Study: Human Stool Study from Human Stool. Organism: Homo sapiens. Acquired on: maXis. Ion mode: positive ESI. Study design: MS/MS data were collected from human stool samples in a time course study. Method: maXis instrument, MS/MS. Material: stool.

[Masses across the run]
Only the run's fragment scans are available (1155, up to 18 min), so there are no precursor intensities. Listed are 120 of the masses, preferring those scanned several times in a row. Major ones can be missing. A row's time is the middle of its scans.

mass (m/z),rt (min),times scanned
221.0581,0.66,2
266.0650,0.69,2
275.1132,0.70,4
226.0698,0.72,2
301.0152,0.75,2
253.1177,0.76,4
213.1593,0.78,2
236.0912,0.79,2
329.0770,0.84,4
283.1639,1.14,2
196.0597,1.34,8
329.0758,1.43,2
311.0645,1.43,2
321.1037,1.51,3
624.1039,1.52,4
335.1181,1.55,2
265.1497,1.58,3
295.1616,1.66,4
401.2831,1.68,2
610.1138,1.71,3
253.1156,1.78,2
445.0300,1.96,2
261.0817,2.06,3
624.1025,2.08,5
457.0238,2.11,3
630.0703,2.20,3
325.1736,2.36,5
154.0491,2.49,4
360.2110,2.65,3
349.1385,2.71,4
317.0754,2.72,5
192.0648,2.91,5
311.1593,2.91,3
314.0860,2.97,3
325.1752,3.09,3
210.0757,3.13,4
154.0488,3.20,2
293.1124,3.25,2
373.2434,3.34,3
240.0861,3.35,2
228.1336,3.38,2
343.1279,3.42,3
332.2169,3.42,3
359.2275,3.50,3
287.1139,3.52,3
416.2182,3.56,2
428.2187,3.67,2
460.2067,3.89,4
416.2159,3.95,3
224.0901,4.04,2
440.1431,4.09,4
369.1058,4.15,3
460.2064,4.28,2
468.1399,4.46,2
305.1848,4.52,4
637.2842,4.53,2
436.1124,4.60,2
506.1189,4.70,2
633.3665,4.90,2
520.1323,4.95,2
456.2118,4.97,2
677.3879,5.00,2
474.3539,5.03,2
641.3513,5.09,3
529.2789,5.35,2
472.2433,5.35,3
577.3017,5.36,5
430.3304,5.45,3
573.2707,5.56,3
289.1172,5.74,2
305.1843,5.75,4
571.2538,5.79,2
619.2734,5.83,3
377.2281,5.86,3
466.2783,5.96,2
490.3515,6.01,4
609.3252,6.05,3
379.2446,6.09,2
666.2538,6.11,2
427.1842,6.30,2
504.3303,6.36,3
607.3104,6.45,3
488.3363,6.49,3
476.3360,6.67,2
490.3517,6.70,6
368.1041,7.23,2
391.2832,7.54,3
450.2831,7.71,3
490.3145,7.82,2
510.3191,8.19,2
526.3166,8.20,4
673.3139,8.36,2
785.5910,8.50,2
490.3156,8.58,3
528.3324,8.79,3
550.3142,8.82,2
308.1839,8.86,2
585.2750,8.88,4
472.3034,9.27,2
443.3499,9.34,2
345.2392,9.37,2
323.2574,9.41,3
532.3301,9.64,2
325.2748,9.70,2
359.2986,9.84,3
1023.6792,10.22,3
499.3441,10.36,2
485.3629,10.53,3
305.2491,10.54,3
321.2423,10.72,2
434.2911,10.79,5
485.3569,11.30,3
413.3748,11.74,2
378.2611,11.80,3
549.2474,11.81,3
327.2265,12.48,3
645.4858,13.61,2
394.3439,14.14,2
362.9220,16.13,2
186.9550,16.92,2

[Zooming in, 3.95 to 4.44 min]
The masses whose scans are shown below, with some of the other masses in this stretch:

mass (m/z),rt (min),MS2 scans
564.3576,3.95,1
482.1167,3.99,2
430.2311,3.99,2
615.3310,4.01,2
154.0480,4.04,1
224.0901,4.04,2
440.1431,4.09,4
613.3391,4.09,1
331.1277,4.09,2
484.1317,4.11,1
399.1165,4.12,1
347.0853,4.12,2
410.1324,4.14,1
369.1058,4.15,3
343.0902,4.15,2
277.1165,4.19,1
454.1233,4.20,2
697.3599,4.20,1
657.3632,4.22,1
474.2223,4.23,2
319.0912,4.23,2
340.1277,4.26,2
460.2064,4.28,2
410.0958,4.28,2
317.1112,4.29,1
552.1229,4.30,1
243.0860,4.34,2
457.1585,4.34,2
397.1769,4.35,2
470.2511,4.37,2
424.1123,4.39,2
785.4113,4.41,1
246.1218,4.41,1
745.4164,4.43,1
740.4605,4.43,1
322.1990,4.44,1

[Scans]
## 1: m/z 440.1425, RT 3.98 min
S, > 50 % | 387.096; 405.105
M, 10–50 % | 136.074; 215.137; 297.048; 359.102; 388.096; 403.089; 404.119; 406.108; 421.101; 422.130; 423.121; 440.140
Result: C22H22N3O7+; most likely C22H21N3O7 as [M+H]+. No structure assigned. This scan alone may not settle the call. Confidence 0.72.
Annotated peaks:
136.074 C8H10NO+
297.048 C15H9N2O5+
359.102 C21H15N2O4+
387.096 C22H15N2O5+
404.119 C22H18N3O5+
405.105 C22H17N2O6+
422.130 C22H20N3O6+
440.140 C22H22N3O7+ (precursor)

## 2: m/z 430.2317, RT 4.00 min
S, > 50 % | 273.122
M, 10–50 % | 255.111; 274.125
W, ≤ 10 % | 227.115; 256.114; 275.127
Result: C23H32N3O5+; most likely C23H31N3O5 as [M+H]+. No structure assigned. Confidence 0.73.
Annotated peaks:
255.111 C15H15N2O2+
273.122 C15H17N2O3+

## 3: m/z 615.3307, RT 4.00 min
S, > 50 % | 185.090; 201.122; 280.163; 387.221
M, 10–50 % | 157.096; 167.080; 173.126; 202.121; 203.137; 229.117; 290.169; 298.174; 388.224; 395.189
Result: C27H47N6O10+; most likely C27H46N6O10 as [M+H]+. No structure assigned. Confidence 0.98. Class: Polypeptides.
Annotated peaks:
157.096 C7H13N2O2+
167.080 C8H11N2O2+
185.090 C8H13N2O3+
201.122 C9H17N2O3+
202.121 C13H16NO+
203.137 C9H19N2O3+
280.163 C14H22N3O3+
290.169 C12H24N3O5+
298.174 C14H24N3O4+

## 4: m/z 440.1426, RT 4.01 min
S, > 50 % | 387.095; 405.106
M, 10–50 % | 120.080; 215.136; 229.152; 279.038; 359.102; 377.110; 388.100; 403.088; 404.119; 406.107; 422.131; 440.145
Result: C22H22N3O7+; most likely C22H21N3O7 as [M+H]+. No structure assigned. Confidence 0.75.
Annotated peaks:
120.080 C8H10N+
359.102 C21H15N2O4+
377.110 C21H17N2O5+
387.095 C22H15N2O5+
404.119 C22H18N3O5+
405.106 C22H17N2O6+
422.131 C22H20N3O6+
440.145 C22H22N3O7+ (precursor)

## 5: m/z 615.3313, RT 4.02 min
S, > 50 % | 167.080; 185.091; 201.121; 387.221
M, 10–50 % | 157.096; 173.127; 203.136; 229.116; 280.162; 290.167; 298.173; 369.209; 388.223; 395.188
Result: C27H47N6O10+; most likely C27H46N6O10 as [M+H]+. No structure assigned. Confidence 0.98.
Annotated peaks:
157.096 C7H13N2O2+
167.080 C8H11N2O2+
173.127 C8H17N2O2+
185.091 C8H13N2O3+
201.121 C9H17N2O3+
229.116 C10H17N2O4+
290.167 C12H24N3O5+

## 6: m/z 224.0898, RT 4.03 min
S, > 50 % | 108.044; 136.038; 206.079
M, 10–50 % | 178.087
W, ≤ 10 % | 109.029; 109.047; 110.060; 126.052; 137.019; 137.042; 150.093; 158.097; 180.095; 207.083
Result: C11H14NO4+; most likely C11H13NO4 as [M+H]+. No structure assigned. Confidence 0.95. Class: Benzene and substituted derivatives.
Structure candidates for C11H13NO4 [M+H]+, most likely first:
5-(butanoylamino)-2-hydroxybenzoic acid, CCCC(=O)Nc1ccc(O)c(C(=O)O)c1, p=0.48
2-hydroxy-5-(2-methylpropanoylamino)benzoic acid, CC(C)C(=O)Nc1ccc(O)c(C(=O)O)c1, p=0.06
something else, p=0.46
Annotated peaks:
108.044 C6H6NO+
109.029 C6H5O2+
110.060 C6H8NO+
136.038 C7H6NO2+
178.087 C10H12NO2+
206.079 C11H12NO3+

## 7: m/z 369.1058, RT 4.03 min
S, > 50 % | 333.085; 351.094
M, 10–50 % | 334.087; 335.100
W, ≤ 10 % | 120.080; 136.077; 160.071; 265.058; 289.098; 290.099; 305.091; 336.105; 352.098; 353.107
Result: C19H17N2O6+; most likely C19H16N2O6 as [M+H]+. No structure assigned. Confidence 0.81.
Annotated peaks:
120.080 C8H10N+
289.098 C18H13N2O2+
333.085 C19H13N2O4+
351.094 C19H15N2O5+

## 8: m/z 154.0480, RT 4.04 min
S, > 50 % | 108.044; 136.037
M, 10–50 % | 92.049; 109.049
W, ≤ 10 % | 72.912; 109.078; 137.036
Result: Best ion formula, uncertain: C7H8NO3+. May be an in-source fragment. Confidence 0.68.
Annotated peaks:
92.049 C6H6N+
108.044 C6H6NO+

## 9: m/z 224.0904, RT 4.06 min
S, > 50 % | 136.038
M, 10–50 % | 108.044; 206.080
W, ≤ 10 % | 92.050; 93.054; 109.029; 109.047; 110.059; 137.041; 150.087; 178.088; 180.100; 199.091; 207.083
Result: Level 3: related to the [M+H]+ ion of N-Acetyl Mesalazine, CC(=O)Nc1ccc(O)c(C(=O)O)c1, with +C2H4 (+28.0313 Da). Ion C11H14NO4+, neutral C11H13NO4. Treat the relationship as a lead only.
Annotated peaks:
108.044 C6H6NO+
136.038 C7H6NO2+
180.100 C10H14NO2+
206.080 C11H12NO3+

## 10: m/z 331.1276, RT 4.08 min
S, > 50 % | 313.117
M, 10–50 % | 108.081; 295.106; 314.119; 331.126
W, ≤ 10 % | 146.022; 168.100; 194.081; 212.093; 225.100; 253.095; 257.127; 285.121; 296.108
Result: Ion formula C17H19N2O5+; adduct and structure open. Confidence 0.99.
Annotated peaks:
108.081 C7H10N+
168.100 C9H14NO2+
194.081 C10H12NO3+
225.100 C14H13N2O+
253.095 C15H13N2O2+
257.127 C15H17N2O2+
285.121 C16H17N2O3+
295.106 C17H15N2O3+
313.117 C17H17N2O4+
331.126 C17H19N2O5+ (precursor)

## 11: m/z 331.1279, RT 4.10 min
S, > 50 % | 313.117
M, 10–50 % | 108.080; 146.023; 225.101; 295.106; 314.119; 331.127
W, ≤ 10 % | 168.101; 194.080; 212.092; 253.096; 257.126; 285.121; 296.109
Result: Ion formula C17H19N2O5+; adduct and structure open. Confidence 0.99.
Annotated peaks:
108.080 C7H10N+
168.101 C9H14NO2+
194.080 C10H12NO3+
212.092 C10H14NO4+
225.101 C14H13N2O+
253.096 C15H13N2O2+
257.126 C15H17N2O2+
285.121 C16H17N2O3+
295.106 C17H15N2O3+
313.117 C17H17N2O4+
331.127 C17H19N2O5+ (precursor)

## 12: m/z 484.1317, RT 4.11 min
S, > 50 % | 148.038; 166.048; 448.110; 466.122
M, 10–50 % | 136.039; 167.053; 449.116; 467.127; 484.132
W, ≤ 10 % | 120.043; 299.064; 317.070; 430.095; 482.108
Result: Losses from the precursor: H2O to 466.122, 2 H2O to 448.110. Formula candidates: C21H23N3NaO9+ 0.38; C23H22N3O9+ 0.23.

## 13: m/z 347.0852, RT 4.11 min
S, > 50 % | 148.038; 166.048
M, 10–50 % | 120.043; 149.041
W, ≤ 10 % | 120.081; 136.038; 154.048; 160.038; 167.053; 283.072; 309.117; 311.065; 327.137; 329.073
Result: C16H15N2O7+; most likely C16H14N2O7 as [M+H]+. No structure assigned. Confidence 0.96.
Annotated peaks:
120.043 C7H6NO+
136.038 C7H6NO2+
148.038 C8H6NO2+
166.048 C8H8NO3+

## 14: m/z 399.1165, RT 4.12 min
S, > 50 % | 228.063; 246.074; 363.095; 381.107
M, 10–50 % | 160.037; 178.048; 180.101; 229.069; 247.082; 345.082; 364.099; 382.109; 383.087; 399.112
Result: Best ion formula, uncertain: C20H19N2O7+. Confidence 0.58.
Annotated peaks:
160.037 C9H6NO2+
178.048 C9H8NO3+
180.101 C10H14NO2+
228.063 C13H10NO3+
246.074 C13H12NO4+
363.095 C20H15N2O5+
381.107 C20H17N2O6+
383.087 C19H15N2O7+

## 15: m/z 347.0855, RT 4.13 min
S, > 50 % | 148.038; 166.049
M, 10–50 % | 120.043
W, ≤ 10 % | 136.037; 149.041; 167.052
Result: C16H15N2O7+; most likely C16H14N2O7 as [M+H]+. No structure assigned. Confidence 0.98.
Annotated peaks:
120.043 C7H6NO+
148.038 C8H6NO2+
166.049 C8H8NO3+

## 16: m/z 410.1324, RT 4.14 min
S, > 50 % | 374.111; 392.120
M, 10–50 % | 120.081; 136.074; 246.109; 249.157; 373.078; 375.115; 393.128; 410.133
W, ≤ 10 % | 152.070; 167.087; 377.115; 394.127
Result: Best ion formula, uncertain: C21H20N3O6+. Confidence 0.57.
Annotated peaks:
120.081 C8H10N+
136.074 C8H10NO+
152.070 C8H10NO2+
374.111 C21H16N3O4+
392.120 C21H18N3O5+
410.133 C21H20N3O6+ (precursor)

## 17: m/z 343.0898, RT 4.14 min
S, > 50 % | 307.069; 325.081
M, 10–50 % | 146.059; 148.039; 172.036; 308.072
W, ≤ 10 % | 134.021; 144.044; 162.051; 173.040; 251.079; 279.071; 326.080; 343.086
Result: C17H15N2O6+; most likely C17H14N2O6 as [M+H]+. No structure assigned. Confidence 0.92.
Annotated peaks:
144.044 C9H6NO+
146.059 C9H8NO+
148.039 C8H6NO2+
251.079 C15H11N2O2+
307.069 C17H11N2O4+
325.081 C17H13N2O5+

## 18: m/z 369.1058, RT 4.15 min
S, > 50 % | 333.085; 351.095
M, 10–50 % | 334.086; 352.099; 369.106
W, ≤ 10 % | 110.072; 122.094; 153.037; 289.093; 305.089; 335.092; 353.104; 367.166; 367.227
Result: C19H17N2O6+; most likely C19H16N2O6 as [M+H]+. No structure assigned. Confidence 0.81.
Annotated peaks:
305.089 C18H13N2O3+
333.085 C19H13N2O4+
351.095 C19H15N2O5+
369.106 C19H17N2O6+ (precursor)

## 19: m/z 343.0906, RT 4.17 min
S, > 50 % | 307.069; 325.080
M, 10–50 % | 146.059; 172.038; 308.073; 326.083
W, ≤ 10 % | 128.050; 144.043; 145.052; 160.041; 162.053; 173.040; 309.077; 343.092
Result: C17H15N2O6+; most likely C17H14N2O6 as [M+H]+. No structure assigned. Confidence 0.92.
Annotated peaks:
128.050 C9H6N+
144.043 C9H6NO+
146.059 C9H8NO+
162.053 C9H8NO2+
172.038 C10H6NO2+
307.069 C17H11N2O4+
325.080 C17H13N2O5+
343.092 C17H15N2O6+ (precursor)

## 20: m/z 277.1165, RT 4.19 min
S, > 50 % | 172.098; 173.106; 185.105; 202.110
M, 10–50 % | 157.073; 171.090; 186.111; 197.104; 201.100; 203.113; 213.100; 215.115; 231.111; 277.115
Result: C14H17N2O4+; most likely C14H16N2O4 as [M+H]+. No structure assigned. Confidence 0.83.
Structure candidates for C14H16N2O4 [M+H]+, most likely first:
Cc1cc(C)n(-c2cccc(C(O)C(O)C(=O)O)c2)n1, p=0.08
Cc1nn(-c2ccccc2)c(C)c1C(O)C(O)C(=O)O, p=0.05
CC(=O)N1CCc2cccc(NC(=O)CCC(=O)O)c21, p=0.04
something else, p=0.83
Annotated peaks:
171.090 C11H11N2+
173.106 C11H13N2+
185.105 C12H13N2+
201.100 C12H13N2O+
213.100 C13H13N2O+
231.111 C13H15N2O2+
277.115 C14H17N2O4+ (precursor)

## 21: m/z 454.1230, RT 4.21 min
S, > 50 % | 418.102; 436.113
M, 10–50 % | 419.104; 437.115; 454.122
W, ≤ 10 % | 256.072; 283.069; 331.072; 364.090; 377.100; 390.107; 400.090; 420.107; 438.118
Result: Best formula C21H14F3N7O2 as [M+H]+; not identified further.
Annotated peaks:
390.107 C19H13FN7O2+
418.102 C21H11F3N7+
436.113 C21H13F3N7O+
454.122 C21H15F3N7O2+ (precursor)

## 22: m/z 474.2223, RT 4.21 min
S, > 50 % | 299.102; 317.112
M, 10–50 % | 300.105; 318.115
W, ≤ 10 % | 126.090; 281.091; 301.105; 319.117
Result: Ion formula C24H32N3O7+; adduct and structure open. Confidence 0.96.
Annotated peaks:
281.091 C16H13N2O3+
299.102 C16H15N2O4+
317.112 C16H17N2O5+

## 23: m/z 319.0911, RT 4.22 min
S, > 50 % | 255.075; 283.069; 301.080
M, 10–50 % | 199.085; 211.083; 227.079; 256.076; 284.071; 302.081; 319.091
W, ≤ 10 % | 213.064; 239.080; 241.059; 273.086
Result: C15H15N2O6+; most likely C15H14N2O6 as [M+H]+. No structure assigned. Confidence 0.97.
Annotated peaks:
199.085 C12H11N2O+
213.064 C12H9N2O2+
227.079 C13H11N2O2+
239.080 C14H11N2O2+
241.059 C13H9N2O3+
255.075 C14H11N2O3+
273.086 C14H13N2O4+
283.069 C15H11N2O4+
301.080 C15H13N2O5+
319.091 C15H15N2O6+ (precursor)

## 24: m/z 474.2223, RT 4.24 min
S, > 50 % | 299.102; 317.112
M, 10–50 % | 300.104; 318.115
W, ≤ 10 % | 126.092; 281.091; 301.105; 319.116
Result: Ion formula C24H32N3O7+; adduct and structure open. Confidence 0.96.
Annotated peaks:
281.091 C16H13N2O3+
299.102 C16H15N2O4+
317.112 C16H17N2O5+

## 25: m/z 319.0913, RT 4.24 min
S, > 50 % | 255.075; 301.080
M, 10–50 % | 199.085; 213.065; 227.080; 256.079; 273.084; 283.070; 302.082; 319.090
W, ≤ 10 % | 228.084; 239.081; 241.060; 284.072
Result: C15H15N2O6+; most likely C15H14N2O6 as [M+H]+. No structure assigned. Confidence 0.96.
Annotated peaks:
199.085 C12H11N2O+
213.065 C12H9N2O2+
227.080 C13H11N2O2+
239.081 C14H11N2O2+
241.060 C13H9N2O3+
255.075 C14H11N2O3+
273.084 C14H13N2O4+
283.070 C15H11N2O4+
301.080 C15H13N2O5+
319.090 C15H15N2O6+ (precursor)

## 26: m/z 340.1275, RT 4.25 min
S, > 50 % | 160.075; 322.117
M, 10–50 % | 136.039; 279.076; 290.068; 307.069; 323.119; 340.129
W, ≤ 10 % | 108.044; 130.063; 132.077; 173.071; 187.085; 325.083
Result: Ion formula C18H18N3O4+; adduct and structure open. Confidence 1.00.
Annotated peaks:
108.044 C6H6NO+
130.063 C9H8N+
136.039 C7H6NO2+
160.075 C10H10NO+
173.071 C10H9N2O+
187.085 C11H11N2O+
279.076 C16H11N2O3+
322.117 C18H16N3O3+
340.129 C18H18N3O4+ (precursor)

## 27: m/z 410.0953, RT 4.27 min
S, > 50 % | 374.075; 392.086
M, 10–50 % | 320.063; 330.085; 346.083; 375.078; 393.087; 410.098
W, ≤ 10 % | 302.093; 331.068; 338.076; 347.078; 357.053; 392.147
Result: C20H16N3O7+; most likely C20H15N3O7 as [M+H]+. No structure assigned. Confidence 0.96.
Annotated peaks:
302.093 C18H12N3O2+
320.063 C17H10N3O4+
330.085 C19H12N3O3+
331.068 C19H11N2O4+
338.076 C17H12N3O5+
346.083 C19H12N3O4+
374.075 C20H12N3O5+
392.086 C20H14N3O6+
410.098 C20H16N3O7+ (precursor)

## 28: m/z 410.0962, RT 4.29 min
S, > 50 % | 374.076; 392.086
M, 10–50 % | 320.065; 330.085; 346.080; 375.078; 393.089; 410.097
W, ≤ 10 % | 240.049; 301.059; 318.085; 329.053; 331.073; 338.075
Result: C20H16N3O7+; most likely C20H15N3O7 as [M+H]+. No structure assigned. Confidence 0.97.
Annotated peaks:
240.049 C10H10NO6+
318.085 C18H12N3O3+
320.065 C17H10N3O4+
330.085 C19H12N3O3+
338.075 C17H12N3O5+
346.080 C19H12N3O4+
374.076 C20H12N3O5+
392.086 C20H14N3O6+
410.097 C20H16N3O7+ (precursor)

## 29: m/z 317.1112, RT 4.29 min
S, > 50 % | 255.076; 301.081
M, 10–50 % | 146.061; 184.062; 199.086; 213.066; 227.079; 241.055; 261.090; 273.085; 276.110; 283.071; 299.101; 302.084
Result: Best ion formula, uncertain: C16H17N2O5+. Confidence 0.74.
Annotated peaks:
146.061 C9H8NO+
199.086 C12H11N2O+
213.066 C12H9N2O2+
227.079 C13H11N2O2+
255.076 C14H11N2O3+
273.085 C14H13N2O4+
283.071 C15H11N2O4+
299.101 C16H15N2O4+
301.081 C15H13N2O5+

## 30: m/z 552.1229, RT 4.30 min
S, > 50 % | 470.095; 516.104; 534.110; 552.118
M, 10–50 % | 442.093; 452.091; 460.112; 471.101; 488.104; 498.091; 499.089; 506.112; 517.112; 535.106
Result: Losses from the precursor: H2O to 534.110, 2 H2O to 516.104, 3 H2O to 498.091, CH2O2 + H2O to 488.104.

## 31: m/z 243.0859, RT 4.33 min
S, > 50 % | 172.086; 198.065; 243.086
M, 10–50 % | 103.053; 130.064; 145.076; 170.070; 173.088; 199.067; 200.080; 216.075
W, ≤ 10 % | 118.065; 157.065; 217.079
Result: [M+H]+, C12H10N4O2, Cc1cc2nc3[nH]c(=O)[nH]c(=O)c3nc2cc1C, lumichrome [level 2].
Annotated peaks:
103.053 C8H7+
118.065 C8H8N+
130.064 C9H8N+
145.076 C9H9N2+
170.070 C10H8N3+
172.086 C10H10N3+
198.065 C11H8N3O+
200.080 C11H10N3O+
216.075 C11H10N3O2+
243.086 C12H11N4O2+ (precursor)

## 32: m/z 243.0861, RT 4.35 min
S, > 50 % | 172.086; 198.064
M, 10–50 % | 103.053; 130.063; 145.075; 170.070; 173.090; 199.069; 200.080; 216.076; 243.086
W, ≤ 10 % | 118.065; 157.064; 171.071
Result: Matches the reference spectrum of lumichrome. Formula C12H10N4O2, ion [M+H]+, structure Cc1cc2nc3[nH]c(=O)[nH]c(=O)c3nc2cc1C.
Annotated peaks:
103.053 C8H7+
118.065 C8H8N+
130.063 C9H8N+
145.075 C9H9N2+
170.070 C10H8N3+
172.086 C10H10N3+
198.064 C11H8N3O+
200.080 C11H10N3O+
216.076 C11H10N3O2+
243.086 C12H11N4O2+ (precursor)

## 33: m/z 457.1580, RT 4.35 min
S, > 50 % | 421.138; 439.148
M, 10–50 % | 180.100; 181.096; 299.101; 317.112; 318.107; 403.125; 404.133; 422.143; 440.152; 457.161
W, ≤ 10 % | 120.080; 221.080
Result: Losses from the precursor: H2O to 439.148, 2 H2O to 421.138, 3 H2O to 403.125. Fragments with one fitting formula: 120.080 C8H10N+. Formula candidates: C23H25N2O8+ 0.49.

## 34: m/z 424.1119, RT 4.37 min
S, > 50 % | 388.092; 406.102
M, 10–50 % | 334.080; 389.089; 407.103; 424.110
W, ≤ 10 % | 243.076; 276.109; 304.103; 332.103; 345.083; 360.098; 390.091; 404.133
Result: Losses from the precursor: H2O to 406.102, 2 H2O to 388.092.

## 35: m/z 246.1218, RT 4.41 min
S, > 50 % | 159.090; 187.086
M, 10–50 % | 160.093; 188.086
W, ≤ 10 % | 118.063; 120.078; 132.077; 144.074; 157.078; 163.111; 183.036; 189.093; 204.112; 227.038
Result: C13H16N3O2+; most likely C13H15N3O2 as [M+H]+. No structure assigned. Confidence 0.86.
Structure candidates for C13H15N3O2 [M+H]+, most likely first:
4-Acetamidoantipyrine, CC(=O)Nc1c(C)n(C)n(-c2ccccc2)c1=O, p=0.11
something else, p=0.89
Annotated peaks:
132.077 C4H10N3O2+
159.090 C10H11N2+
163.111 C11H15O+
187.086 C11H11N2O+
204.112 C11H14N3O+

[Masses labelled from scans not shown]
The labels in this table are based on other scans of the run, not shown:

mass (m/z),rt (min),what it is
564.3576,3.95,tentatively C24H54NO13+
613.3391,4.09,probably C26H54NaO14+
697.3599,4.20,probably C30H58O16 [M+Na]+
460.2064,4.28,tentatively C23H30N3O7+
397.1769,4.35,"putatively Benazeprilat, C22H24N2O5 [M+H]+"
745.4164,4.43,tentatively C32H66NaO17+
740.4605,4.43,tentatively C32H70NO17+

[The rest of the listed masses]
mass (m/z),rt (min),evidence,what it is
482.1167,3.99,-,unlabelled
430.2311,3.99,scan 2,probably C23H31N3O5 [M+H]+
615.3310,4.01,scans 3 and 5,probably C27H46N6O10 [M+H]+
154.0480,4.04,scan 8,tentatively C7H8NO3+
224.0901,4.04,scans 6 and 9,probably C11H13NO4 [M+H]+
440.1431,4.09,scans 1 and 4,probably C22H21N3O7 [M+H]+
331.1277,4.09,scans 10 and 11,C17H19N2O5+
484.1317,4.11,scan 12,unlabelled
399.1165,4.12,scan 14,tentatively C20H19N2O7+
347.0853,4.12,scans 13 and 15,probably C16H14N2O7 [M+H]+
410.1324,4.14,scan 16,tentatively C21H20N3O6+
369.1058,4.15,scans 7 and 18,probably C19H16N2O6 [M+H]+
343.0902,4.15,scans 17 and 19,probably C17H14N2O6 [M+H]+
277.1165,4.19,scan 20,probably C14H16N2O4 [M+H]+
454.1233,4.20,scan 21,probably C21H14F3N7O2 [M+H]+
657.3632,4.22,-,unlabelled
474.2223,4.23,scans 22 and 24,C24H32N3O7+
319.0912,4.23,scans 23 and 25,probably C15H14N2O6 [M+H]+
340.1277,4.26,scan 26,C18H18N3O4+
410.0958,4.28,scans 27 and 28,probably C20H15N3O7 [M+H]+
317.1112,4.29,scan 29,tentatively C16H17N2O5+
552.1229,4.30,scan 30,unlabelled
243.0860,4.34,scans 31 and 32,"putatively lumichrome, C12H10N4O2 [M+H]+"
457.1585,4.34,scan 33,unlabelled
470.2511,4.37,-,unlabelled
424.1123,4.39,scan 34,unlabelled
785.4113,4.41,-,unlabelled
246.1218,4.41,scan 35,probably C13H15N3O2 [M+H]+
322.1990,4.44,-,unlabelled